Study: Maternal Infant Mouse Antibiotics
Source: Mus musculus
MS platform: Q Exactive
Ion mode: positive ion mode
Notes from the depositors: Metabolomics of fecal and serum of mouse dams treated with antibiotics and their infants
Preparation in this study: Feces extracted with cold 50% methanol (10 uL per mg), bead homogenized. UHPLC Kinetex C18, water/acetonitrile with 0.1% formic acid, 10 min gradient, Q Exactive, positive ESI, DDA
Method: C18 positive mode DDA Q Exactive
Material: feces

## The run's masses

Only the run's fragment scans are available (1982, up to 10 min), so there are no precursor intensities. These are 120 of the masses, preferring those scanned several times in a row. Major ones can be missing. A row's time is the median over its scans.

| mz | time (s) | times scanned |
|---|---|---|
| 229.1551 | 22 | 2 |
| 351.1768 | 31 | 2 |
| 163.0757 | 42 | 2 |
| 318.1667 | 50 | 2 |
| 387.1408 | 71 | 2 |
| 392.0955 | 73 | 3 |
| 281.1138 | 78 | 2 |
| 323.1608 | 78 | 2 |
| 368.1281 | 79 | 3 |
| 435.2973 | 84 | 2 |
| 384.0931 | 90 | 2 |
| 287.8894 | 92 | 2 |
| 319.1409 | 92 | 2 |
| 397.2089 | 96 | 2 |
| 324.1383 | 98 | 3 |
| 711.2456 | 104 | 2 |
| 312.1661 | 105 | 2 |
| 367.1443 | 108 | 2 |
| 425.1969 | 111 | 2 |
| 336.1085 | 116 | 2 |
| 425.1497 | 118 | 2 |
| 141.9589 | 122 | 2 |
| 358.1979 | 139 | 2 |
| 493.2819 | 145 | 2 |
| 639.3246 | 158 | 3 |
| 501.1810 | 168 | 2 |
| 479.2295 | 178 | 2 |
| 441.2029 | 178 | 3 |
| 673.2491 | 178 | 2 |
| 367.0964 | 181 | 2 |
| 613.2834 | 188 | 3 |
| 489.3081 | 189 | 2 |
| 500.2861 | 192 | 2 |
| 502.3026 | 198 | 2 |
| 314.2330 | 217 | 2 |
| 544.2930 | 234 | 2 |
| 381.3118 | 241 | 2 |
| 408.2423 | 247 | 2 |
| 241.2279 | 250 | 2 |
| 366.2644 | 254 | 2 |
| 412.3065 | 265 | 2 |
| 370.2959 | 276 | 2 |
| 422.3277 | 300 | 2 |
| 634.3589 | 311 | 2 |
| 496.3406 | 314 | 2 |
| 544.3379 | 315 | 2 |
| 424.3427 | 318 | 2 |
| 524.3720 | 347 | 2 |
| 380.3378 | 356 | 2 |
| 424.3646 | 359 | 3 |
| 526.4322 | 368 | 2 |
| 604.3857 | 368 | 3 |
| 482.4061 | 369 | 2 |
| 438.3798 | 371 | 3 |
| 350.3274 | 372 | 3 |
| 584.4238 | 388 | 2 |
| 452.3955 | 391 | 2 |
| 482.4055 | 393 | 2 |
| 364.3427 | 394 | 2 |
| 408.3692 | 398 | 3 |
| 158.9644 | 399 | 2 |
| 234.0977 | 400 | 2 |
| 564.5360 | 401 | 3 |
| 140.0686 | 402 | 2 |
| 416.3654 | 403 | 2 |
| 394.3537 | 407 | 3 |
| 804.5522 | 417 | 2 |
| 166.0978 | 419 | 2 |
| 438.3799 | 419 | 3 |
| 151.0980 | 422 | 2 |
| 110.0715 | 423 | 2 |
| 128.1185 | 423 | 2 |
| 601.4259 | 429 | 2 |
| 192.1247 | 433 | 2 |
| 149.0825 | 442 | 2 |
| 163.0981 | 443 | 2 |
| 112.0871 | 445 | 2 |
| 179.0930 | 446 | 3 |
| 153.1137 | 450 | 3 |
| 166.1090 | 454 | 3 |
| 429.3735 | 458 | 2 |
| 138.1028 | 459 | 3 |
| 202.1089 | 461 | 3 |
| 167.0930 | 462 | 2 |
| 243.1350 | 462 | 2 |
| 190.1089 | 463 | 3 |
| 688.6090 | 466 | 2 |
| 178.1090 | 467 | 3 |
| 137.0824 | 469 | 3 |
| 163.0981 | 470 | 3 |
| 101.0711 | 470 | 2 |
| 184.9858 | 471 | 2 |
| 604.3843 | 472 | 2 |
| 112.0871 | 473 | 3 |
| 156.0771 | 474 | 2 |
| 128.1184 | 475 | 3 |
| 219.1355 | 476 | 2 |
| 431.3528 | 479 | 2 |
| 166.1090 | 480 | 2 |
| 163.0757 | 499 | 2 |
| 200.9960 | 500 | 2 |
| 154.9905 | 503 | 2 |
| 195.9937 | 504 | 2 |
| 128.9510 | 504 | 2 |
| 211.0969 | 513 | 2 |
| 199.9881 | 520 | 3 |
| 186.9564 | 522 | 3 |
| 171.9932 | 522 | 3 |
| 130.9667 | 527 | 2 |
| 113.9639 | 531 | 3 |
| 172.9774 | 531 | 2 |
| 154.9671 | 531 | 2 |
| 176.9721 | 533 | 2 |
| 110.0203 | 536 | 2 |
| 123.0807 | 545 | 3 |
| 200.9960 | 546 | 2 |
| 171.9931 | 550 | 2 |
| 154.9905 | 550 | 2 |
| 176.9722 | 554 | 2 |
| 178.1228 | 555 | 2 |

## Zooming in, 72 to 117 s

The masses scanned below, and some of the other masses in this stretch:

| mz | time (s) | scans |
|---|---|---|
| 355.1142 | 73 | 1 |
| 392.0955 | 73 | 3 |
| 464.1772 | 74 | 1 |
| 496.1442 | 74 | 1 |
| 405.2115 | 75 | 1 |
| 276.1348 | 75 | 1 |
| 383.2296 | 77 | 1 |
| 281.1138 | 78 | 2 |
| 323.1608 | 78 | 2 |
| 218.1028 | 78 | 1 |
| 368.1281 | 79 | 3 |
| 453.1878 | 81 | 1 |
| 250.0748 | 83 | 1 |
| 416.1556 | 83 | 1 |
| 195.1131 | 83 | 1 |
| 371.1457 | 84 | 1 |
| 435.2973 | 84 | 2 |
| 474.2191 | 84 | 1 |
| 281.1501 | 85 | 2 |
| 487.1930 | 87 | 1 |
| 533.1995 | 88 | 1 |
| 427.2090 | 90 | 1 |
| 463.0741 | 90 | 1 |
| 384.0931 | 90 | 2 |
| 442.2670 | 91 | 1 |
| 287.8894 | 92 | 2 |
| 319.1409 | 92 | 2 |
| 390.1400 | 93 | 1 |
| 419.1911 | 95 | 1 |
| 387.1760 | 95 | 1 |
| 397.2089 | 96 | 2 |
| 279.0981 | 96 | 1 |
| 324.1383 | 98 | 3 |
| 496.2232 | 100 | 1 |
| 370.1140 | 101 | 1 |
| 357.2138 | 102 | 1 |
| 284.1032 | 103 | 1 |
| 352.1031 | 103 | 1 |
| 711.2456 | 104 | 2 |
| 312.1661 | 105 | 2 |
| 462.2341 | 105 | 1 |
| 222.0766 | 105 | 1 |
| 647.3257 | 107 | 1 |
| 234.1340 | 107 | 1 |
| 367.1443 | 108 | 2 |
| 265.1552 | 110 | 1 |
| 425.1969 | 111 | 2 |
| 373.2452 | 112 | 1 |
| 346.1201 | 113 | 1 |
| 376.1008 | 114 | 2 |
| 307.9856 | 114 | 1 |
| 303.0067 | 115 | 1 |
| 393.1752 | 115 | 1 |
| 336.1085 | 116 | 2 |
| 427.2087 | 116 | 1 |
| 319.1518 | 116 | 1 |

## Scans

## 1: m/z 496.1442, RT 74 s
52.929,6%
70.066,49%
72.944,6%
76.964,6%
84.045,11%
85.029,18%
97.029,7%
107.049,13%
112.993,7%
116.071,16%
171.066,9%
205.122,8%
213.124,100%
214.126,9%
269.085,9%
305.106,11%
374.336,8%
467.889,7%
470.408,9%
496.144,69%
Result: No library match. Formula: undetermined. Small ions: 171.066 C8H11O4+, 116.071 C5H10NO2+, 107.049 C7H7O+, 97.029 C5H5O2+, 85.029 C4H5O2+, 84.045 C4H6NO+, 70.066 C4H8N+. Possible markers: 70.066 (proline immonium).

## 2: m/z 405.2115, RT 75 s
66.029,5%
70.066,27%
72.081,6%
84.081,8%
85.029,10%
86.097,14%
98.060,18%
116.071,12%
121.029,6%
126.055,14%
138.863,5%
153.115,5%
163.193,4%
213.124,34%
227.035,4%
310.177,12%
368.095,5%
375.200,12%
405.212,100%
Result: Likely formula C18H30N4O5 ([M+Na]+, ion C18H30N4NaO5+). This ion alone may not settle the call.
Assigned peaks: 70.066 C4H8N+; 72.081 C4H10N+; 84.081 C5H10N+; 85.029 C4H5O2+; 86.097 C5H12N+; 98.060 C5H8NO+; 116.071 C5H10NO2+; 121.029 C7H5O2+; 126.055 C6H8NO2+; 213.124 C10H17N2O3+; 310.177 C15H24N3O4+ (C3H6NNaO lost); 375.200 C17H28N4NaO4+ (CH2O lost); 405.212 C18H30N4NaO5+ precursor

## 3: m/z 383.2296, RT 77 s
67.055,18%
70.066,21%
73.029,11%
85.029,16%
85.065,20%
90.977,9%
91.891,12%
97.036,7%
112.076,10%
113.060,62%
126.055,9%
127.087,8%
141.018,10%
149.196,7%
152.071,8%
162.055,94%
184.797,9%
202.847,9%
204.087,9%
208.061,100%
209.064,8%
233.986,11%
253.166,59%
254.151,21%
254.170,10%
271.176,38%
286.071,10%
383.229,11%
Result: Appears at about the same time as scan 2, and together they fit one molecule, C18H30N4O5, as [M+Na]+ there and [M+H]+ here. The ion is then C18H31N4O5+.
Assigned peaks: 67.055 C5H7+; 70.066 C4H8N+; 73.029 C3H5O2+; 85.029 C4H5O2+; 85.065 C5H9O+; 112.076 C6H10NO+; 113.060 C6H9O2+; 126.055 C6H8NO2+; 127.087 C6H11N2O+; 141.018 C6H5O4+; 152.071 C8H10NO2+; 162.055 C9H8NO2+; 204.087 C8H14NO5+; 208.061 C10H10NO4+; 253.166 C12H21N4O2+; 254.151 C12H20N3O3+; 271.176 C12H23N4O3+; 383.229 C18H31N4O5+ precursor

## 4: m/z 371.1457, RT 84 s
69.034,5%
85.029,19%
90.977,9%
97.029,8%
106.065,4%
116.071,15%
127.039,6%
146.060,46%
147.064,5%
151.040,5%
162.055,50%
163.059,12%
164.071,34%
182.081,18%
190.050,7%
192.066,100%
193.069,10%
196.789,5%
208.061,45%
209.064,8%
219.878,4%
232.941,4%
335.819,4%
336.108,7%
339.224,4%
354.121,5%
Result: Likely formula C16H19NO8 ([M+NH4]+, ion C16H23N2O8+).
Assigned peaks: 69.034 C4H5O+; 85.029 C4H5O2+; 97.029 C5H5O2+; 106.065 C7H8N+; 116.071 C5H10NO2+; 127.039 C6H7O3+; 146.060 C9H8NO+; 151.040 C8H7O3+; 162.055 C9H8NO2+; 164.071 C9H10NO2+; 182.081 C9H12NO3+; 190.050 C10H8NO3+; 192.066 C10H10NO3+; 208.061 C10H10NO4+; 336.108 C16H18NO7+ (H2O + NH3 lost)

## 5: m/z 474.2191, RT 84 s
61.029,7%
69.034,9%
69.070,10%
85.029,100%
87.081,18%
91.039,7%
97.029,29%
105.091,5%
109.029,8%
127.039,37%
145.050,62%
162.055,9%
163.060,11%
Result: Likely formula C18H32O13 ([M+NH4]+, ion C18H36NO13+). Likely class: Fatty Acyls.
Assigned peaks: 61.029 C2H5O2+; 69.034 C4H5O+; 69.070 C5H9+; 85.029 C4H5O2+; 87.081 C5H11O+; 91.039 C3H7O3+; 97.029 C5H5O2+; 105.091 C5H13O2+; 109.029 C6H5O2+; 127.039 C6H7O3+; 145.050 C6H9O4+; 162.055 C9H8NO2+; 163.060 C6H11O5+

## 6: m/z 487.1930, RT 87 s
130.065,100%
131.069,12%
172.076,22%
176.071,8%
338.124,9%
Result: Likely formula C21H27NO11 ([M+NH4]+, ion C21H31N2O11+).
Assigned peaks: 130.065 C9H8N+; 172.076 C11H10NO+; 176.071 C10H10NO2+; 338.124 C16H20NO7+

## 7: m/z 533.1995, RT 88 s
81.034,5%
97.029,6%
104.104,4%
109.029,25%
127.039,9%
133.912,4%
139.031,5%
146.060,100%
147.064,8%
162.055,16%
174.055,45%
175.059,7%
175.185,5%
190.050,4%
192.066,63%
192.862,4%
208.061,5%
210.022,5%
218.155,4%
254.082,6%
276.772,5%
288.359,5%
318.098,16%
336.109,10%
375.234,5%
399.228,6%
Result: Likely formula C22H29NO13 ([M+NH4]+, ion C22H33N2O13+).
Assigned peaks: 81.034 C5H5O+; 97.029 C5H5O2+; 109.029 C6H5O2+; 127.039 C6H7O3+; 146.060 C9H8NO+; 162.055 C9H8NO2+; 174.055 C10H8NO2+; 190.050 C10H8NO3+; 192.066 C10H10NO3+; 208.061 C10H10NO4+; 218.155 C14H20NO+; 254.082 C15H12NO3+; 336.109 C16H18NO7+

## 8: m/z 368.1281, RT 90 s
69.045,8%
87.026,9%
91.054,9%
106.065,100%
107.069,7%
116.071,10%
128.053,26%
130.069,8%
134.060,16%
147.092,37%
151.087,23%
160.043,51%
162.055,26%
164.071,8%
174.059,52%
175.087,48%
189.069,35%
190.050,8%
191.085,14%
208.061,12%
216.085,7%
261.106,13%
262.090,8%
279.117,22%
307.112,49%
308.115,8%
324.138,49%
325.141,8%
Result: Likely formula C16H21N3O5S ([M+H]+, ion C16H22N3O5S+).
Assigned peaks: 69.045 C3H5N2+; 87.026 C4H7S+; 91.054 C7H7+; 106.065 C7H8N+; 116.071 C5H10NO2+; 128.053 C6H10NS+; 130.069 C6H12NS+; 134.060 C8H8NO+; 147.092 C9H11N2+; 151.087 C8H11N2O+; 160.043 C6H10NO2S+; 162.055 C9H8NO2+; 164.071 C9H10NO2+; 174.059 C7H12NO2S+; 175.087 C10H11N2O+; 190.050 C10H8NO3+; 208.061 C10H10NO4+; 216.085 C13H14NS+; 261.106 C14H17N2OS+; 262.090 C14H16NO2S+; 279.117 C14H19N2O2S+ (C2H3NO3 lost); 307.112 C15H19N2O3S+ (CH3NO2 lost); 324.138 C15H22N3O3S+ (CO2 lost)
Candidates for C16H21N3O5S [M+H]+, with the chance of each: CC1(C)SC(C(NC(=O)C(N)c2ccccc2)C(=O)O)NC1C(=O)O, p=51%; something else, p=49%

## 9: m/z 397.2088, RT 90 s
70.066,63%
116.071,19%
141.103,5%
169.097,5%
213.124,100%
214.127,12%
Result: Likely formula C18H28N4O6 ([M+H]+, ion C18H29N4O6+).
Assigned peaks: 70.066 C4H8N+; 116.071 C5H10NO2+; 141.103 C7H13N2O+; 169.097 C8H13N2O2+; 213.124 C10H17N2O3+
Candidates for C18H28N4O6 [M+H]+, with the chance of each: CC(=O)NC(C)C(=O)NC(C)C(=O)N1CCCC1C(=O)N1CCCC1C(=O)O (in silico), p=13%; something else, p=87%

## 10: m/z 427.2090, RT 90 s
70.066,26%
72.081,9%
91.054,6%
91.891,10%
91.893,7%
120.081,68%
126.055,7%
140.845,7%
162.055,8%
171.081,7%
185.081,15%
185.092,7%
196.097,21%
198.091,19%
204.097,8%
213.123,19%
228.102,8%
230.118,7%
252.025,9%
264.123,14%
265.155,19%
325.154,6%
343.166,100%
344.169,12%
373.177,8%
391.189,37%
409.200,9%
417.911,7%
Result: Likely formula C20H30N2O8 ([M+H]+, ion C20H31N2O8+).
Assigned peaks: 70.066 C4H8N+; 72.081 C4H10N+; 91.054 C7H7+; 120.081 C8H10N+; 126.055 C6H8NO2+; 162.055 C9H8NO2+; 171.081 C12H11O+; 185.081 C9H13O4+; 185.092 C8H13N2O3+; 196.097 C10H14NO3+; 198.091 C13H12NO+; 213.123 C10H17N2O3+; 228.102 C14H14NO2+; 230.118 C14H16NO2+; 264.123 C14H18NO4+; 265.155 C14H21N2O3+; 343.166 C19H23N2O4+; 373.177 C20H25N2O5+ (3 H2O lost)
Candidates for C20H30N2O8 [M+H]+, with the chance of each: CC(C)C(NC(=O)C(Cc1ccccc1)NCC(=O)C(O)C(O)C(O)CO)C(=O)O (in silico), p=13%; something else, p=87%

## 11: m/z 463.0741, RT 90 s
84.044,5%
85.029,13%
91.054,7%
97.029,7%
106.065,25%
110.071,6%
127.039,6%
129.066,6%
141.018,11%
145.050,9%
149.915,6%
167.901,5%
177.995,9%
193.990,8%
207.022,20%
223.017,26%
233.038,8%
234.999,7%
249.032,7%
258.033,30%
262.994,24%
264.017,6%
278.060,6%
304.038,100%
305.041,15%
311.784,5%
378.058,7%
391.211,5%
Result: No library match. Formula: undetermined. Small ions: 145.050 C6H9O4+, 141.018 C6H5O4+, 129.066 C5H9N2O2+, 127.039 C6H7O3+, 110.071 C5H8N3+, 106.065 C7H8N+, 97.029 C5H5O2+, 91.054 C7H7+, 85.029 C4H5O2+, 84.044 C4H6NO+.

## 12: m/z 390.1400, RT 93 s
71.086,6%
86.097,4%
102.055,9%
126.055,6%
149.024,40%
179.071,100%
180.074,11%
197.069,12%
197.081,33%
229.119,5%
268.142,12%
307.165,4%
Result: Likely formula C16H20O10 ([M+NH4]+, ion C16H24NO10+).
Assigned peaks: 71.086 C5H11+; 149.024 C8H5O3+; 179.071 C10H11O3+; 197.069 C9H11NO4+•; 197.081 C10H13O4+

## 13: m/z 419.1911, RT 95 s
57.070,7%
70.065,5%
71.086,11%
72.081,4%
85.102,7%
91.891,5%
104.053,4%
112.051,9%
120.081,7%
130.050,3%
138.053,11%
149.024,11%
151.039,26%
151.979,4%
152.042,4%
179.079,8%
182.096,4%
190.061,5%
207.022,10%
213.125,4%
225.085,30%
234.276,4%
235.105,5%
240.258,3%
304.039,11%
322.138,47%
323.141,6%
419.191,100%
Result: Appears at about the same time as scan 9, and together they fit one molecule, C18H28N4O6, as [M+H]+ there and [M+Na]+ here. That would make the ion C18H28N4NaO6+.
Assigned peaks: 57.070 C4H9+; 70.065 C4H8N+; 71.086 C5H11+; 72.081 C4H10N+; 85.102 C6H13+; 112.051 C4H6N3O+; 120.081 C8H10N+; 130.050 C5H8NO3+; 138.053 C5H9NNaO2+; 149.024 C8H5O3+; 151.039 C8H7O3+; 179.079 C7H12N2NaO2+; 190.061 C9H8N3O2+; 213.125 C13H18NaO+; 225.085 C8H14N2NaO4+; 235.105 C10H16N2NaO3+; 322.138 C13H21N3NaO5+ (C5H7NO lost); 419.191 C18H28N4NaO6+ precursor

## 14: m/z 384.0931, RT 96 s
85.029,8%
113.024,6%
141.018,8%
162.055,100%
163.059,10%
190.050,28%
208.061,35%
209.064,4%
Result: Likely formula C16H17NO10 ([M+H]+, ion C16H18NO10+).
Assigned peaks: 85.029 C4H5O2+; 113.024 C5H5O3+; 141.018 C6H5O4+; 162.055 C9H8NO2+; 190.050 C10H8NO3+; 208.061 C10H10NO4+

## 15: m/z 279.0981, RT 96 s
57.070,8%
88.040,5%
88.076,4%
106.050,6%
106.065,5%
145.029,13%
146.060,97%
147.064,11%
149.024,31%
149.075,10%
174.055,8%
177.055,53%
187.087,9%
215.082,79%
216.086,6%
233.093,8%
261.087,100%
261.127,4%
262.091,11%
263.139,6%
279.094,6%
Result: Likely formula C13H14N2O5 ([M+H]+, ion C13H15N2O5+). Likely class: Carboxylic acids and derivatives.
Assigned peaks: 57.070 C4H9+; 88.040 C3H6NO2+; 88.076 C4H10NO+; 106.050 C3H8NO3+; 106.065 C7H8N+; 145.029 C9H5O2+; 146.060 C9H8NO+; 149.024 C8H5O3+; 174.055 C10H8NO2+; 177.055 C10H9O3+; 187.087 C11H11N2O+ (C2H4O4 lost); 215.082 C12H11N2O2+ (CH2O2 + H2O lost); 233.093 C12H13N2O3+ (CH2O2 lost); 261.087 C13H13N2O4+ (H2O lost)
Candidates for C13H14N2O5 [M+H]+, with the chance of each: O=C(Cc1c[nH]c2cc(O)ccc12)NC(CO)C(=O)O (in silico), p=6%; O=C(Cc1c[nH]c2ccc(O)cc12)NC(CO)C(=O)O (in silico), p=4%; something else, p=90%

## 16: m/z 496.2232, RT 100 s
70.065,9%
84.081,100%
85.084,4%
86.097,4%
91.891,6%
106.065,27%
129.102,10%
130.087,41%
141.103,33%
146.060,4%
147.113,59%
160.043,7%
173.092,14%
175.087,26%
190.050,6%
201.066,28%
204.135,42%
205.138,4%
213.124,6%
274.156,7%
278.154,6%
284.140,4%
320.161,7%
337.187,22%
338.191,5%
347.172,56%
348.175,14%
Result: Likely formula C22H33N5O6S ([M+H]+, ion C22H34N5O6S+).
Assigned peaks: 70.065 C4H8N+; 84.081 C5H10N+; 86.097 C5H12N+; 106.065 C7H8N+; 129.102 C6H13N2O+; 130.087 C6H12NO2+; 141.103 C7H13N2O+; 146.060 C9H8NO+; 147.113 C6H15N2O2+; 160.043 C6H10NO2S+; 173.092 C7H13N2O3+; 175.087 C10H11N2O+; 190.050 C10H8NO3+; 204.135 C8H18N3O3+; 213.124 C10H17N2O3+; 274.156 C15H20N3O2+; 320.161 C16H22N3O4+; 337.187 C16H25N4O4+; 347.172 C17H23N4O4+
Candidates for C22H33N5O6S [M+H]+, with the chance of each: CC1(C)SC(C(NC(=O)C(N)c2ccccc2)C(=O)NCCCCC(N)C(=O)O)NC1C(=O)O (in silico), p=22%; something else, p=78%

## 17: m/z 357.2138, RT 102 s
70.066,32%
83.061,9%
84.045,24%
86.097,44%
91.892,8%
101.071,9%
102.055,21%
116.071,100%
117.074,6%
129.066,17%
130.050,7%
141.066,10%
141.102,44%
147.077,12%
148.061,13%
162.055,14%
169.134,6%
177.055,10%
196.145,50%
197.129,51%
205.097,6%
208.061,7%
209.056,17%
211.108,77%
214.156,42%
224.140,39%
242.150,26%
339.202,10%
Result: Likely formula C16H28N4O5 ([M+H]+, ion C16H29N4O5+).
Assigned peaks: 70.066 C4H8N+; 83.061 C4H7N2+; 84.045 C4H6NO+; 86.097 C5H12N+; 101.071 C4H9N2O+; 102.055 C4H8NO2+; 116.071 C5H10NO2+; 129.066 C5H9N2O2+; 130.050 C5H8NO3+; 141.066 C6H9N2O2+; 141.102 C7H13N2O+; 147.077 C5H11N2O3+; 148.061 C5H10NO4+; 162.055 C9H8NO2+; 169.134 C9H17N2O+; 177.055 C10H9O3+; 196.145 C10H18N3O+; 197.129 C10H17N2O2+; 211.108 C10H15N2O3+; 214.156 C10H20N3O2+; 224.140 C11H18N3O2+; 242.150 C11H20N3O3+; 339.202 C16H27N4O4+ (H2O lost)
Candidates for C16H28N4O5 [M+H]+, with the chance of each: Gln-Leu-Pro, CC(C)CC(NC(=O)C(N)CCC(N)=O)C(=O)N1CCCC1C(=O)O, p=8%; Gln-Ile-Pro, CCC(C)C(NC(=O)C(N)CCC(N)=O)C(=O)N1CCCC1C(=O)O, p=6%; something else, p=86%

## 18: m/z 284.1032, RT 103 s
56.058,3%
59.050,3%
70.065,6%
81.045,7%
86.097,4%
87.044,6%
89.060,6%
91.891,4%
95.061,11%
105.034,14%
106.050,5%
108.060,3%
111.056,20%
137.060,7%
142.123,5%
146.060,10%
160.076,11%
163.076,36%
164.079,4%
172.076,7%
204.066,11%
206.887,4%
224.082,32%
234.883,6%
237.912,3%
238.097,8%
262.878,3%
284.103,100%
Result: Level 4: C15H14N3O3+.
Assigned peaks: 59.050 C3H7O+; 70.065 C4H8N+; 81.045 C4H5N2+; 87.044 C4H7O2+; 95.061 C5H7N2+; 105.034 C7H5O+; 106.050 C3H8NO3+; 111.056 C5H7N2O+; 137.060 C8H9O2+; 146.060 C9H8NO+; 160.076 C10H10NO+; 163.076 C10H11O2+; 172.076 C11H10NO+; 204.066 C11H10NO3+ (C4H4N2 lost); 224.082 C13H10N3O+ (C2H4O2 lost); 238.097 C14H12N3O+ (CH2O2 lost); 284.103 C15H14N3O3+ precursor

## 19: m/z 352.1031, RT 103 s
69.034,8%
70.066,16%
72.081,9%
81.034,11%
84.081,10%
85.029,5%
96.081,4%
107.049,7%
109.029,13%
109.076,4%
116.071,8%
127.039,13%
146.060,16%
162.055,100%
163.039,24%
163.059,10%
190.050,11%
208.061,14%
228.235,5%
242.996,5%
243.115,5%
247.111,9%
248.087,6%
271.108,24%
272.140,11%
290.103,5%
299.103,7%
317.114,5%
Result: The ion is C16H18NO8+. This ion alone may not settle the call.
Assigned peaks: 69.034 C4H5O+; 70.066 C4H8N+; 72.081 C4H10N+; 81.034 C5H5O+; 84.081 C5H10N+; 85.029 C4H5O2+; 96.081 C6H10N+; 107.049 C7H7O+; 109.029 C6H5O2+; 116.071 C5H10NO2+; 127.039 C6H7O3+; 146.060 C9H8NO+; 162.055 C9H8NO2+; 163.039 C9H7O3+; 190.050 C10H8NO3+; 208.061 C10H10NO4+; 290.103 C15H16NO5+ (CH2O3 lost)

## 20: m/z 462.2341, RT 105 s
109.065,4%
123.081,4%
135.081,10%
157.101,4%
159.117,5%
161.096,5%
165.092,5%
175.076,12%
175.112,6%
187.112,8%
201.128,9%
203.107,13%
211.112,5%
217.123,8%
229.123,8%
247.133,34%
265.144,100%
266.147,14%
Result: Likely formula C21H32O10 ([M+NH4]+, ion C21H36NO10+). Likely class: Prenol lipids.
Assigned peaks: 109.065 C7H9O+; 123.081 C8H11O+; 135.081 C9H11O+; 157.101 C12H13+; 159.117 C12H15+; 161.096 C11H13O+; 165.092 C10H13O2+; 175.076 C11H11O2+; 175.112 C12H15O+; 187.112 C13H15O+; 201.128 C14H17O+; 203.107 C13H15O2+; 211.112 C15H15O+; 217.123 C14H17O2+; 229.123 C15H17O2+; 247.133 C15H19O3+; 265.144 C15H21O4+
Candidates for C21H32O10 [M+NH4]+, with the chance of each: dihydrophaseic acid 4-O-glucoside, CC(C=CC1(O)C2(C)COC1(C)CC(OC1OC(CO)C(O)C(O)C1O)C2)=CC(=O)O, p=28%; CC1C2(OC3OC(CO)C(O)C(O)C3O)CC34CC(=O)OC3(CC(O)C4C)C1(C)CO2, p=5%; something else, p=67%

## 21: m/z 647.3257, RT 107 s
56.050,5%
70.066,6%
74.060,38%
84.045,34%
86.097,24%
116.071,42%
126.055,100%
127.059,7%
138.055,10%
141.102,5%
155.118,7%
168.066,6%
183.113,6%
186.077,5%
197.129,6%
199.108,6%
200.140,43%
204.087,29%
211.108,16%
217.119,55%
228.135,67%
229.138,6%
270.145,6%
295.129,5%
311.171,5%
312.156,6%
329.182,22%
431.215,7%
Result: Likely formula C27H46N6O12 ([M+H]+, ion C27H47N6O12+).
Assigned peaks: 56.050 C3H6N+; 70.066 C4H8N+; 74.060 C3H8NO+; 84.045 C4H6NO+; 86.097 C5H12N+; 116.071 C5H10NO2+; 126.055 C6H8NO2+; 138.055 C7H8NO2+; 141.102 C7H13N2O+; 155.118 C8H15N2O+; 168.066 C8H10NO3+; 183.113 C9H15N2O2+; 186.077 C8H12NO4+; 197.129 C10H17N2O2+; 199.108 C9H15N2O3+; 200.140 C9H18N3O2+; 204.087 C8H14NO5+; 211.108 C10H15N2O3+; 217.119 C9H17N2O4+; 228.135 C10H18N3O3+; 270.145 C12H20N3O4+; 295.129 C14H19N2O5+; 312.156 C14H22N3O5+; 329.182 C14H25N4O5+; 431.215 C18H31N4O8+
Candidates for C27H46N6O12 [M+H]+, with the chance of each: CC(=O)NC1C(NC(=O)CC(N)C(=O)NC(CC(C)C)C(=O)NC(C(=O)N2CCCC2C(=O)O)C(C)O)OC(CO)C(O)C1O (in silico), p=9%; CC(=O)NC1C(OC(C)C(NC(=O)C(CC(C)C)NC(=O)C(N)CC(N)=O)C(=O)N2CCCC2C(=O)O)OC(CO)C(O)C1O (in silico), p=3%; something else, p=88%

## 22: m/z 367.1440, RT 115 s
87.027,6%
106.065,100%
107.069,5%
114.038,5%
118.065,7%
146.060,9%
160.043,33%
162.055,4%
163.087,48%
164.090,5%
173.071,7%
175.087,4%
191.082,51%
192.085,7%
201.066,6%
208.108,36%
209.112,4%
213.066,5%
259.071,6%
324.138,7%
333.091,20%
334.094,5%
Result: Likely formula C16H22N4O4S ([M+H]+, ion C16H23N4O4S+).
Assigned peaks: 87.027 C4H7S+; 106.065 C7H8N+; 114.038 C5H8NS+; 118.065 C8H8N+; 146.060 C9H8NO+; 160.043 C6H10NO2S+; 162.055 C9H8NO2+; 163.087 C9H11N2O+; 173.071 C10H9N2O+; 175.087 C10H11N2O+; 191.082 C10H11N2O2+; 208.108 C10H14N3O2+; 259.071 C13H11N2O4+; 324.138 C15H22N3O3S+ (HNCO lost)

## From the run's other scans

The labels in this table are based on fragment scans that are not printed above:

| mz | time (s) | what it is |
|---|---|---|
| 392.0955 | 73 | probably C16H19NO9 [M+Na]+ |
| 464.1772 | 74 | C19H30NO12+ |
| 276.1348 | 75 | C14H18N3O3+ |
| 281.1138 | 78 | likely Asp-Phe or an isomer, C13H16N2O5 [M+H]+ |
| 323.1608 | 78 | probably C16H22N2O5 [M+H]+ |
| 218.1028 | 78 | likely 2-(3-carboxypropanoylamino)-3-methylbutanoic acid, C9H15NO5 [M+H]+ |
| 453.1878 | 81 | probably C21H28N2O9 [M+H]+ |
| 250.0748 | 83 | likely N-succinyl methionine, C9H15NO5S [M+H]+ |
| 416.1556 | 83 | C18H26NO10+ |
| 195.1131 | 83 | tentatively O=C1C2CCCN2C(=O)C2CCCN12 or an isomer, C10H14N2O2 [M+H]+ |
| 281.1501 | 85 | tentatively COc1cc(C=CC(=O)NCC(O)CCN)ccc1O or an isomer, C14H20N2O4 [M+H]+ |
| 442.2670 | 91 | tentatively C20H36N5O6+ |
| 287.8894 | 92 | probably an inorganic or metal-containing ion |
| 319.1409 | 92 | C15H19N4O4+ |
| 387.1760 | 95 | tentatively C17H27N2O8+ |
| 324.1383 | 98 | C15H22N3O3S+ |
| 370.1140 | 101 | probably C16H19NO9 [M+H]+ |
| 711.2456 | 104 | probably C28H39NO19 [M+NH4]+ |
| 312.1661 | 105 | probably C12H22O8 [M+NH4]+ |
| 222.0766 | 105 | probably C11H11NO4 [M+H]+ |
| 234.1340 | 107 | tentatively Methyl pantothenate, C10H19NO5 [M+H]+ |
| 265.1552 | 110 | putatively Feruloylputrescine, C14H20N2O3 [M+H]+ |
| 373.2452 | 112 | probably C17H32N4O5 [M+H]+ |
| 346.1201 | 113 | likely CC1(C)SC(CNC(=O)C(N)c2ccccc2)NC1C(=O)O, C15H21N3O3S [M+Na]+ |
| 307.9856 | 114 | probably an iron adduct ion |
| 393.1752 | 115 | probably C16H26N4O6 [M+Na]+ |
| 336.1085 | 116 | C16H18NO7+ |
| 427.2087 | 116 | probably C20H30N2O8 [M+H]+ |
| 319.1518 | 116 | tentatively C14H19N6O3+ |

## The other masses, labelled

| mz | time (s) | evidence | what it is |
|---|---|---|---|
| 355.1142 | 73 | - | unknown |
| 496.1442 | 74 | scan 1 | unknown |
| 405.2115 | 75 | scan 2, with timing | probably [M+Na]+ of the molecule that gives 383.2296 (C18H30N4O5) |
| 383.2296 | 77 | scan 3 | probably C18H30N4O5 [M+H]+ |
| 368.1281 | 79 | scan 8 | probably C16H21N3O5S [M+H]+ |
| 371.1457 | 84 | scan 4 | probably C16H19NO8 [M+NH4]+ |
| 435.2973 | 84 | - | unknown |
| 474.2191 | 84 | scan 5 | probably C18H32O13 [M+NH4]+ |
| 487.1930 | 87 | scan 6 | probably C21H27NO11 [M+NH4]+ |
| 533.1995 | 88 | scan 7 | probably C22H29NO13 [M+NH4]+ |
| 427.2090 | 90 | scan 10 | probably C20H30N2O8 [M+H]+ |
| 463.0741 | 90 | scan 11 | unknown |
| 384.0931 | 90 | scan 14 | probably C16H17NO10 [M+H]+ |
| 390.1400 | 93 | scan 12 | probably C16H20O10 [M+NH4]+ |
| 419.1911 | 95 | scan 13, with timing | probably [M+Na]+ of the molecule that gives 397.2089 (C18H28N4O6) |
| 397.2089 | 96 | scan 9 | probably C18H28N4O6 [M+H]+ |
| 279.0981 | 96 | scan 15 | probably C13H14N2O5 [M+H]+ |
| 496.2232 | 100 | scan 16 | probably C22H33N5O6S [M+H]+ |
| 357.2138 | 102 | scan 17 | probably C16H28N4O5 [M+H]+ |
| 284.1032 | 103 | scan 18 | C15H14N3O3+ |
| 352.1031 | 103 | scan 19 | probably C16H18NO8+ |
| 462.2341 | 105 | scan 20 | probably C21H32O10 [M+NH4]+ |
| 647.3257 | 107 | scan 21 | probably C27H46N6O12 [M+H]+ |
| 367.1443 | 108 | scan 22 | probably C16H22N4O4S [M+H]+ |
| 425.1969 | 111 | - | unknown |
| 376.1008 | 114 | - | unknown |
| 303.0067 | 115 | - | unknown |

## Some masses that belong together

- At 77 s, 2 masses probably come from one molecule, C18H30N4O5: 383.2296 [M+H]+ and 405.2115 [M+Na]+.
- At 96 s, 2 masses probably come from one molecule, C18H28N4O6: 397.2089 [M+H]+ and 419.1911 [M+Na]+.